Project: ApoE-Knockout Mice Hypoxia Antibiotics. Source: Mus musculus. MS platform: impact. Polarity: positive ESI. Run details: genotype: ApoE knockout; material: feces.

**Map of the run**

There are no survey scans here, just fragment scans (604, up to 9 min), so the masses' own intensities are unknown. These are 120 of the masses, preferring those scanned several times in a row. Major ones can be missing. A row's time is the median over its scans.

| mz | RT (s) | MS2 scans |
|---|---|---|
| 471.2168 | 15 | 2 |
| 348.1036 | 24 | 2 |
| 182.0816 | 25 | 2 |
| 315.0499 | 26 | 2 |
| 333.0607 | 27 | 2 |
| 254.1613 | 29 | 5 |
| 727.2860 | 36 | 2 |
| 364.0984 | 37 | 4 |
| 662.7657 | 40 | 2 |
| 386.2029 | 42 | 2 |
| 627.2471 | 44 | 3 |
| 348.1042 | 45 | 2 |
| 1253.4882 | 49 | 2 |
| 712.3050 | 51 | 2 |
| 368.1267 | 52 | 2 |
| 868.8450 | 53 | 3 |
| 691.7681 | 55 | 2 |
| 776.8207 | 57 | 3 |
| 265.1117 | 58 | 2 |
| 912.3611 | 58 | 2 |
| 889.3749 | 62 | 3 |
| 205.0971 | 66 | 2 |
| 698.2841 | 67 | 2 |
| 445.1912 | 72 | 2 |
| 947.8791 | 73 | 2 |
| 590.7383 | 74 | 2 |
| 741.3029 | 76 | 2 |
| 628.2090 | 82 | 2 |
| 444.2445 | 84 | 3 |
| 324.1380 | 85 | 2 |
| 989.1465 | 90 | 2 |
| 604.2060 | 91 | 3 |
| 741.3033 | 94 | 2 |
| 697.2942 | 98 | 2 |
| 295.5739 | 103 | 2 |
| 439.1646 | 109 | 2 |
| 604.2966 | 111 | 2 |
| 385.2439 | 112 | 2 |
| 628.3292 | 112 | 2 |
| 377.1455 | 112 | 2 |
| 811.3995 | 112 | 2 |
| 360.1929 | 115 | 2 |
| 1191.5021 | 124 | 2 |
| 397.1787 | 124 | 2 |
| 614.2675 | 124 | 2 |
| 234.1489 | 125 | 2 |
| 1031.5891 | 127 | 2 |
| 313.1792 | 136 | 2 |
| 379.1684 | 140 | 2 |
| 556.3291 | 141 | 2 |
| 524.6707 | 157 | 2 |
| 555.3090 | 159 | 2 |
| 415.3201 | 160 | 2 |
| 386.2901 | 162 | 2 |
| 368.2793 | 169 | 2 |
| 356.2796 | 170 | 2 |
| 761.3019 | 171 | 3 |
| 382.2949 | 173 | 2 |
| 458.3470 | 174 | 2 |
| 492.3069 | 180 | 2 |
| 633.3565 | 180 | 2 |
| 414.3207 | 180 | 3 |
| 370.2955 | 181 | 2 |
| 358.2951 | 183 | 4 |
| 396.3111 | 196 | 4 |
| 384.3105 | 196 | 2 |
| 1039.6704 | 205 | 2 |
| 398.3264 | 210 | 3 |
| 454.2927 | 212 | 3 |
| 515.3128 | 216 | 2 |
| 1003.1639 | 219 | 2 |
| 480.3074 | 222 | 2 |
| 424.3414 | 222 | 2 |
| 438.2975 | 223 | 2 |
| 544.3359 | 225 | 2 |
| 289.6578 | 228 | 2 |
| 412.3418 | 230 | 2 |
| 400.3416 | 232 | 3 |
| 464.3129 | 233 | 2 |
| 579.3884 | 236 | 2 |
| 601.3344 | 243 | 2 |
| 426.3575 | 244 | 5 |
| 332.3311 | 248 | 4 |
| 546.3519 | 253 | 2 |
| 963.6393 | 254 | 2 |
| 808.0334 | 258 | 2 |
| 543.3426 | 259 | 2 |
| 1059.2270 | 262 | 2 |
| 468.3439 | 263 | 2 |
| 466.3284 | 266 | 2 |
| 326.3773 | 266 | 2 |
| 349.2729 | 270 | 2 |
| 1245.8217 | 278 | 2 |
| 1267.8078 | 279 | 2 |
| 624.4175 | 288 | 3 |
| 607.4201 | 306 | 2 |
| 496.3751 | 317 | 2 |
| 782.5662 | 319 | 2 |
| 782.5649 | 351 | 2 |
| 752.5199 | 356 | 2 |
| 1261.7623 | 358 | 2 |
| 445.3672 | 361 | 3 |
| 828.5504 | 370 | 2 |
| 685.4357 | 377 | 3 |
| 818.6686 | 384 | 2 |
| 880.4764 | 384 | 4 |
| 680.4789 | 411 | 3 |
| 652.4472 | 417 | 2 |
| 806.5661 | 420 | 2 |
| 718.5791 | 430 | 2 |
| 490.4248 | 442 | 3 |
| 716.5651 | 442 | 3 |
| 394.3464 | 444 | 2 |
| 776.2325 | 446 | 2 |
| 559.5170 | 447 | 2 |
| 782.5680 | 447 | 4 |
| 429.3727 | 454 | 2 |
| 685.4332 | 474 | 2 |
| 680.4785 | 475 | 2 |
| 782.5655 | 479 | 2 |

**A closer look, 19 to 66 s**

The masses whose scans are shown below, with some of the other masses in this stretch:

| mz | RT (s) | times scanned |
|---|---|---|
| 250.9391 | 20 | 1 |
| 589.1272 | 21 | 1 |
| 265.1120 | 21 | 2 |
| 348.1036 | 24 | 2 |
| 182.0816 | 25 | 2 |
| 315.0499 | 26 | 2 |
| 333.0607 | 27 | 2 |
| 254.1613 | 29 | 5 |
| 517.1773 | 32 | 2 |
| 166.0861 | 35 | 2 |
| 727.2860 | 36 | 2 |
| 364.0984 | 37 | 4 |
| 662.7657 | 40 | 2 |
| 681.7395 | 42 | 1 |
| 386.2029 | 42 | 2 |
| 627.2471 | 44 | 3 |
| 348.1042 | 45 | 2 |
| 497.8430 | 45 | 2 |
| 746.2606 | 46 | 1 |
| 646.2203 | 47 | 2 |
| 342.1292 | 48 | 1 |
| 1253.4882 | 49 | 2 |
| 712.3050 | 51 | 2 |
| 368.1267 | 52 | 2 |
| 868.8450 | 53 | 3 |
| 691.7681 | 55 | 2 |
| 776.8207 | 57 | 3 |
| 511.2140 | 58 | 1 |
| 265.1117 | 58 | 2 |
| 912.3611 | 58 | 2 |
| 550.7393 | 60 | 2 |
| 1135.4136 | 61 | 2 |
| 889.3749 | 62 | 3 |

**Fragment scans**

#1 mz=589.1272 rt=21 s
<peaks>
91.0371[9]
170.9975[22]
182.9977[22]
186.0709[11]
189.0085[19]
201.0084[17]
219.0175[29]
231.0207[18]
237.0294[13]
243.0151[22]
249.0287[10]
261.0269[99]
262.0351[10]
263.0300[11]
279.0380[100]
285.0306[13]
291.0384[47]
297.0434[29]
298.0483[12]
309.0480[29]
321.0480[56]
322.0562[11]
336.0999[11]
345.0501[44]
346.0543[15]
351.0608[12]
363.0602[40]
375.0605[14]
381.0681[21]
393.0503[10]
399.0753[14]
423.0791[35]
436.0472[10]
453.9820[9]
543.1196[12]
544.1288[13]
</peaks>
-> Neutral losses: CH2O2 to 543.1196. Tentative formulas, best first: C30H25N2O9S+, score 0.09.

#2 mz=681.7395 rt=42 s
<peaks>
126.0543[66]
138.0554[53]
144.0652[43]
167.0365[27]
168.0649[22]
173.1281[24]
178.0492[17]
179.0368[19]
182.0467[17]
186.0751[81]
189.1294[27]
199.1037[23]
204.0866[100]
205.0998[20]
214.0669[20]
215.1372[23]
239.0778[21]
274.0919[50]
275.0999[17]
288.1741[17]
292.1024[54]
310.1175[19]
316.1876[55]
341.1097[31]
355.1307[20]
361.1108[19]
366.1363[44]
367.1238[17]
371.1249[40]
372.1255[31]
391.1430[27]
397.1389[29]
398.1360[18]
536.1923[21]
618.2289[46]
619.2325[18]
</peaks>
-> Small ions: 144.0652 C6H10NO3+, 138.0554 C7H8NO2+.

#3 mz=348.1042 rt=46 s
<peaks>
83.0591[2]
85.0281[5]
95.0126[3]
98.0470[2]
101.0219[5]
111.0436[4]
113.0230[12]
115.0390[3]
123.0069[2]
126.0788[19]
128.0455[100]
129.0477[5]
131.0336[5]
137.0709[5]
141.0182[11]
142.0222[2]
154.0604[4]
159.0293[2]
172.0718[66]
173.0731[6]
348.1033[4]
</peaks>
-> [M+H]+ of C12H17N3O9; probably Cc1ncc([N+](=O)[O-])n1CCOC1OC(C(=O)O)C(O)C(O)C1O or a near isomer. Estimated probability 0.77. Class: Organooxygen compounds.
Peak assignments: 348.1033 precursor; 172.0718 C6H10N3O3+; 141.0182 C6H5O4+; 137.0709 C7H9N2O+; 131.0336 C5H7O4+; 128.0455 C4H6N3O2+; 113.0230 C5H5O3+; 85.0281 C4H5O2+

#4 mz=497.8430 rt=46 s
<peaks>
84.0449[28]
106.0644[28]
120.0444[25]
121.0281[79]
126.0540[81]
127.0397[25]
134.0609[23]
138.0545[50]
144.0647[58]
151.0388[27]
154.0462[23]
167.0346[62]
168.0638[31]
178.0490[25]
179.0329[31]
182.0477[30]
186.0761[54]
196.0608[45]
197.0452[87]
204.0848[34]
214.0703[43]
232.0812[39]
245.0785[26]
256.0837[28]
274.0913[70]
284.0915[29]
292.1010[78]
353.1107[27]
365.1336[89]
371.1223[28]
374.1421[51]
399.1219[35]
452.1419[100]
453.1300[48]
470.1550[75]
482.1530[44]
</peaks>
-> Small ions: 144.0647 C6H10NO3+, 106.0644 C7H8N+, 84.0449 C4H6NO+. Commonly read as 84.0449 (glutamate or glutamine fragment), though other structures fit.

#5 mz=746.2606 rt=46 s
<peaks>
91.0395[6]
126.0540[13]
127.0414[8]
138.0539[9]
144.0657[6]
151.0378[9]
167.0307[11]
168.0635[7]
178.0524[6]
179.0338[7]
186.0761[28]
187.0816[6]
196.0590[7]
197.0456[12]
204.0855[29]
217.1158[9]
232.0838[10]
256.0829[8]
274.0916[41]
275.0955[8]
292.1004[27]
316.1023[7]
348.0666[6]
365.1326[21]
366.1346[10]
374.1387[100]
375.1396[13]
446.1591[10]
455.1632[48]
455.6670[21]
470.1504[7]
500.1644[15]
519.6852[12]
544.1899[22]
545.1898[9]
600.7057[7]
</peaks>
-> Small ions: 144.0657 C6H10NO3+, 91.0395 C3H7O3+.

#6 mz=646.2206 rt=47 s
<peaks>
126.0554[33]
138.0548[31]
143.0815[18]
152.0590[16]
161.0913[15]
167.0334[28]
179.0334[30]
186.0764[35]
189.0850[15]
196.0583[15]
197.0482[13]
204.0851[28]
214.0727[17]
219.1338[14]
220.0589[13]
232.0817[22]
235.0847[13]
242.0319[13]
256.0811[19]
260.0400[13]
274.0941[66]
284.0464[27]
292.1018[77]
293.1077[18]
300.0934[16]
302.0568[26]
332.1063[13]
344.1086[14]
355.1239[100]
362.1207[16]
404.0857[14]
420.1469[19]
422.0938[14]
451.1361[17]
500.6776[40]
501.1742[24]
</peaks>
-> Small ions: 161.0913 C6H13N2O3+, 143.0815 C6H11N2O2+, 138.0548 C7H8NO2+, 126.0554 C6H8NO2+.

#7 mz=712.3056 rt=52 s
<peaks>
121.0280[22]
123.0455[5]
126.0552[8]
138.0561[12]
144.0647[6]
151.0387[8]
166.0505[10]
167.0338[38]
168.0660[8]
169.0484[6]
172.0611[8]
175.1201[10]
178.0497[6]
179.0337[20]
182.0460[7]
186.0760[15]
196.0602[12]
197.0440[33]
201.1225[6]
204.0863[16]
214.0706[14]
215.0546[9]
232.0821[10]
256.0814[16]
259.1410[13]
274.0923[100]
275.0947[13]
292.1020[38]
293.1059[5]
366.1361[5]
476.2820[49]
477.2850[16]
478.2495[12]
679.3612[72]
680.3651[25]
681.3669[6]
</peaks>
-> Small ions: 168.0660 C8H10NO3+, 144.0647 C6H10NO3+, 126.0552 C6H8NO2+.

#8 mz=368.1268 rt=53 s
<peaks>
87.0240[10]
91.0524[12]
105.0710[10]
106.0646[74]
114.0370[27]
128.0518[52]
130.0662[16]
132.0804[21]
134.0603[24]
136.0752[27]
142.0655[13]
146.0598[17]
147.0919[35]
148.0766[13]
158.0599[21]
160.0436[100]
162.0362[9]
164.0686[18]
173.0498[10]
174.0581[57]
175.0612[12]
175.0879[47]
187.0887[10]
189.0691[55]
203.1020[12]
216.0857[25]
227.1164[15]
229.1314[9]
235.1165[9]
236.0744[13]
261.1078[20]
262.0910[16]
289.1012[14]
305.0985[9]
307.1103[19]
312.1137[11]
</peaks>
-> Likely formula C16H21N3O5S ([M+H]+, ion C16H22N3O5S+). Estimated probability 0.93. Class: Carboxylic acids and derivatives.
Peak assignments: 312.1137 C14H20N2O4S+•; 307.1103 C15H19N2O3S+; 289.1012 C15H17N2O2S+; 236.0744 C12H14NO2S+; 227.1164 C14H15N2O+; 216.0857 C9H14NO5+; 203.1020 C8H15N2O4+; 187.0887 C8H15N2OS+; 174.0581 C7H12NO2S+; 162.0362 C9H8NS+; 158.0599 C10H8NO+; 147.0919 C9H11N2+; 146.0598 C9H8NO+; 142.0655 C10H8N+; 136.0752 C8H10NO+; 134.0603 C8H8NO+; 132.0804 C9H10N+; 128.0518 C6H10NS+; 114.0370 C5H8NS+; 106.0646 C7H8N+
Possible structures for C16H21N3O5S [M+H]+ (probability): CC1(C)SC(C(NC(=O)C(N)c2ccccc2)C(=O)O)NC1C(=O)O: 0.48; none of these: 0.52

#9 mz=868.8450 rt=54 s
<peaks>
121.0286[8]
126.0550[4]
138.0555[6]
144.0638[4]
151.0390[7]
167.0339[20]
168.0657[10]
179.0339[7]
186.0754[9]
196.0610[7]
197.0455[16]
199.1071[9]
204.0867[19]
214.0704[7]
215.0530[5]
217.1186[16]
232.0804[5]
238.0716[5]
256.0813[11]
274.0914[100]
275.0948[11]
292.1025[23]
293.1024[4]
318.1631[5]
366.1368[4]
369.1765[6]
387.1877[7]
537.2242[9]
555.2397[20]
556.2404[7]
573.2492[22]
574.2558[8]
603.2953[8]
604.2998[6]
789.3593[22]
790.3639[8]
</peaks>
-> Small ions: 168.0657 C8H10NO3+, 138.0555 C7H8NO2+.

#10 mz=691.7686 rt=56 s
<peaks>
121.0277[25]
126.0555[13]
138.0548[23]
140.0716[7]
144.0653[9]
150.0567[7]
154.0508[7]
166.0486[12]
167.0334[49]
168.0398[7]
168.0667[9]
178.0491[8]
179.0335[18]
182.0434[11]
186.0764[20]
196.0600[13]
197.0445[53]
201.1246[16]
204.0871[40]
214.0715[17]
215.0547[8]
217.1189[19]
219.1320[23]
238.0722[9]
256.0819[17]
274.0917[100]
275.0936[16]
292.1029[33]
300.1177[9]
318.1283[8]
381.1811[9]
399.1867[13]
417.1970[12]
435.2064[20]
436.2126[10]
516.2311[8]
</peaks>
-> Small ions: 168.0398 C6H6N3O3+, 144.0653 C6H10NO3+, 138.0548 C7H8NO2+, 126.0555 C6H8NO2+.

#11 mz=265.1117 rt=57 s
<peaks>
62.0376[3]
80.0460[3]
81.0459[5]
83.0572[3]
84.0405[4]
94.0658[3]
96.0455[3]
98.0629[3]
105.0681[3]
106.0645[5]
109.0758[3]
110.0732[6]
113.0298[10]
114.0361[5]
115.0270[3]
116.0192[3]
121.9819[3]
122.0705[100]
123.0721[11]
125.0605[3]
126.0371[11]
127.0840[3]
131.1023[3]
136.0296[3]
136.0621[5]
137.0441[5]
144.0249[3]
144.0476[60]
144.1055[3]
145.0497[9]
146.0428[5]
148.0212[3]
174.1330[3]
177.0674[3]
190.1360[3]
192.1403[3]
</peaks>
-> Composition C12H17N4OS+; not identified further. Estimated probability 1.00. Class: Diazines.
Peak assignments: 144.0476 C6H10NOS+; 126.0371 C6H8NS+; 122.0705 C6H8N3+; 114.0361 C5H8NS+; 106.0645 C7H8N+

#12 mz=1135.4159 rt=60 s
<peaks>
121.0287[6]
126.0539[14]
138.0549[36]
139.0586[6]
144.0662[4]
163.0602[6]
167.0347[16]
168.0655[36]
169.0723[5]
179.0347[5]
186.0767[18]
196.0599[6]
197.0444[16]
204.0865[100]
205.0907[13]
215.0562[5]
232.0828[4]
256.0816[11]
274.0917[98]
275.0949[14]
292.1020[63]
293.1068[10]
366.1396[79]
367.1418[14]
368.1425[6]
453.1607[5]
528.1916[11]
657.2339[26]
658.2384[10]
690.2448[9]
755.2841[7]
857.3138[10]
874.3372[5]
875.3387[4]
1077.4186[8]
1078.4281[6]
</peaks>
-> Small ions: 168.0655 C8H10NO3+, 138.0549 C7H8NO2+.

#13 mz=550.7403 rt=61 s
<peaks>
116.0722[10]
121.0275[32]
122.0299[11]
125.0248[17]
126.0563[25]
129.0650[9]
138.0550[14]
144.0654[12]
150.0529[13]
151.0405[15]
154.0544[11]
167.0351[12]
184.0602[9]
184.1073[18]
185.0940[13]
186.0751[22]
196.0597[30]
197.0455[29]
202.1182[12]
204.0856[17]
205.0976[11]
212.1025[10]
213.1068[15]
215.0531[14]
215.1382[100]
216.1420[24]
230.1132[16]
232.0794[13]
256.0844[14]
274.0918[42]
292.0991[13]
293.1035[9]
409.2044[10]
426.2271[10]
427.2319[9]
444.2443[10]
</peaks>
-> Small ions: 144.0654 C6H10NO3+, 138.0550 C7H8NO2+, 129.0650 C5H9N2O2+.

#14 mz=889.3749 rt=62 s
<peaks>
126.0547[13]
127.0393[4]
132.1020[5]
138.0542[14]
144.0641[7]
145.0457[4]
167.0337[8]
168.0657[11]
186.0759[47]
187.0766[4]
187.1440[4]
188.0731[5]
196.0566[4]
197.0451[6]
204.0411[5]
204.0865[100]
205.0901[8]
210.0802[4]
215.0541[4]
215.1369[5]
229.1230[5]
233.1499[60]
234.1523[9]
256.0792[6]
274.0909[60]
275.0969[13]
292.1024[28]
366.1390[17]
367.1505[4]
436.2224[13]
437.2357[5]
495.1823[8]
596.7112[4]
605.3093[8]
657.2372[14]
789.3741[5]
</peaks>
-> Ion formula probably C35H61N4O22+. Estimated probability 0.71.
Peak assignments: 657.2372 C25H41N2O18+; 605.3093 C24H49N2O15+; 495.1823 C19H31N2O13+; 436.2224 C25H30N3O4+; 367.1505 C17H23N2O7+; 366.1390 C14H24NO10+; 292.1024 C11H18NO8+; 274.0909 C11H16NO7+; 233.1499 C10H21N2O4+; 229.1230 C15H17O2+; 215.0541 C9H11O6+; 204.0865 C8H14NO5+; 196.0566 C4H10N3O6+; 187.1440 C9H19N2O2+; 186.0759 C8H12NO4+; 168.0657 C8H10NO3+; 167.0337 C8H7O4+; 138.0542 C7H8NO2+; 132.1020 C6H14NO2+; 127.0393 C6H7O3+; 126.0547 C6H8NO2+

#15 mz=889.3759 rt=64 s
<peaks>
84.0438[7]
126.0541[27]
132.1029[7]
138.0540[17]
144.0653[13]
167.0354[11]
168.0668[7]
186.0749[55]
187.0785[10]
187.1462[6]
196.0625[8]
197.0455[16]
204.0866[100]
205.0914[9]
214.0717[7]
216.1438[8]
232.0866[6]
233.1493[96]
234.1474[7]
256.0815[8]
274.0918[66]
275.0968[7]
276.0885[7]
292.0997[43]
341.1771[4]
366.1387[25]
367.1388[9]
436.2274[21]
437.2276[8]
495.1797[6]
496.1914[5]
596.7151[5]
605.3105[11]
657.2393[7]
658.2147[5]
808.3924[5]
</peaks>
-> Ion formula probably C35H61N4O22+. Estimated probability 0.71.
Peak assignments: 605.3105 C24H49N2O15+; 366.1387 C14H24NO10+; 274.0918 C11H16NO7+; 256.0815 C11H14NO6+; 234.1474 C14H20NO2+; 233.1493 C10H21N2O4+; 232.0866 C15H10N3+; 214.0717 C9H12NO5+; 204.0866 C8H14NO5+; 186.0749 C8H12NO4+; 144.0653 C6H10NO3+; 138.0540 C7H8NO2+; 126.0541 C6H8NO2+; 84.0438 C4H6NO+

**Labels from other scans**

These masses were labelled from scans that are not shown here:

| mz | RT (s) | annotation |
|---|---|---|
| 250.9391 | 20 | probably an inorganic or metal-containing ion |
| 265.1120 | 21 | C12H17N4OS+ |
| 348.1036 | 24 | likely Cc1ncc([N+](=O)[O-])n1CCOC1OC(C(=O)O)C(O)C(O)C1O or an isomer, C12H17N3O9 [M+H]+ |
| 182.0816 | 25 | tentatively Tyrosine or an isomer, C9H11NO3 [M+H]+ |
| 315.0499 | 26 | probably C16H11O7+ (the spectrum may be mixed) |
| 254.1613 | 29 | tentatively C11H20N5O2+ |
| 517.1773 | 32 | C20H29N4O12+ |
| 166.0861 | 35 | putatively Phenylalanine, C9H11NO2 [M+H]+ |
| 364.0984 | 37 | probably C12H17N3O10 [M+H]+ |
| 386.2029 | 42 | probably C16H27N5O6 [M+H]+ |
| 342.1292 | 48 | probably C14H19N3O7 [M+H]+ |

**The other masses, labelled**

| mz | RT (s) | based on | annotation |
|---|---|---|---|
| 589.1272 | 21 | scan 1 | unknown |
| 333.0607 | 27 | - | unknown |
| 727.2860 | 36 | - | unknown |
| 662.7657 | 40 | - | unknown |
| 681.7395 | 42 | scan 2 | unknown |
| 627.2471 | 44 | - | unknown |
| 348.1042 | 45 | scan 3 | likely Cc1ncc([N+](=O)[O-])n1CCOC1OC(C(=O)O)C(O)C(O)C1O or an isomer, C12H17N3O9 [M+H]+ |
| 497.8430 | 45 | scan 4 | unknown |
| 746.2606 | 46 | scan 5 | unknown |
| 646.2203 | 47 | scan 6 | unknown |
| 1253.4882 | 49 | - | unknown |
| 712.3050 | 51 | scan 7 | unknown |
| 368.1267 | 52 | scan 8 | probably C16H21N3O5S [M+H]+ |
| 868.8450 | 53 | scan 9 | unknown |
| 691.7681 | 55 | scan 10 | unknown |
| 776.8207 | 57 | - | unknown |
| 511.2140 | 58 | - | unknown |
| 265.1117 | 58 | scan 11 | C12H17N4OS+ |
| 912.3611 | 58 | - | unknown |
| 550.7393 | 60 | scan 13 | unknown |
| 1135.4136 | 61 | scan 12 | unknown |
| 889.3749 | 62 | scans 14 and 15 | tentatively C35H61N4O22+ |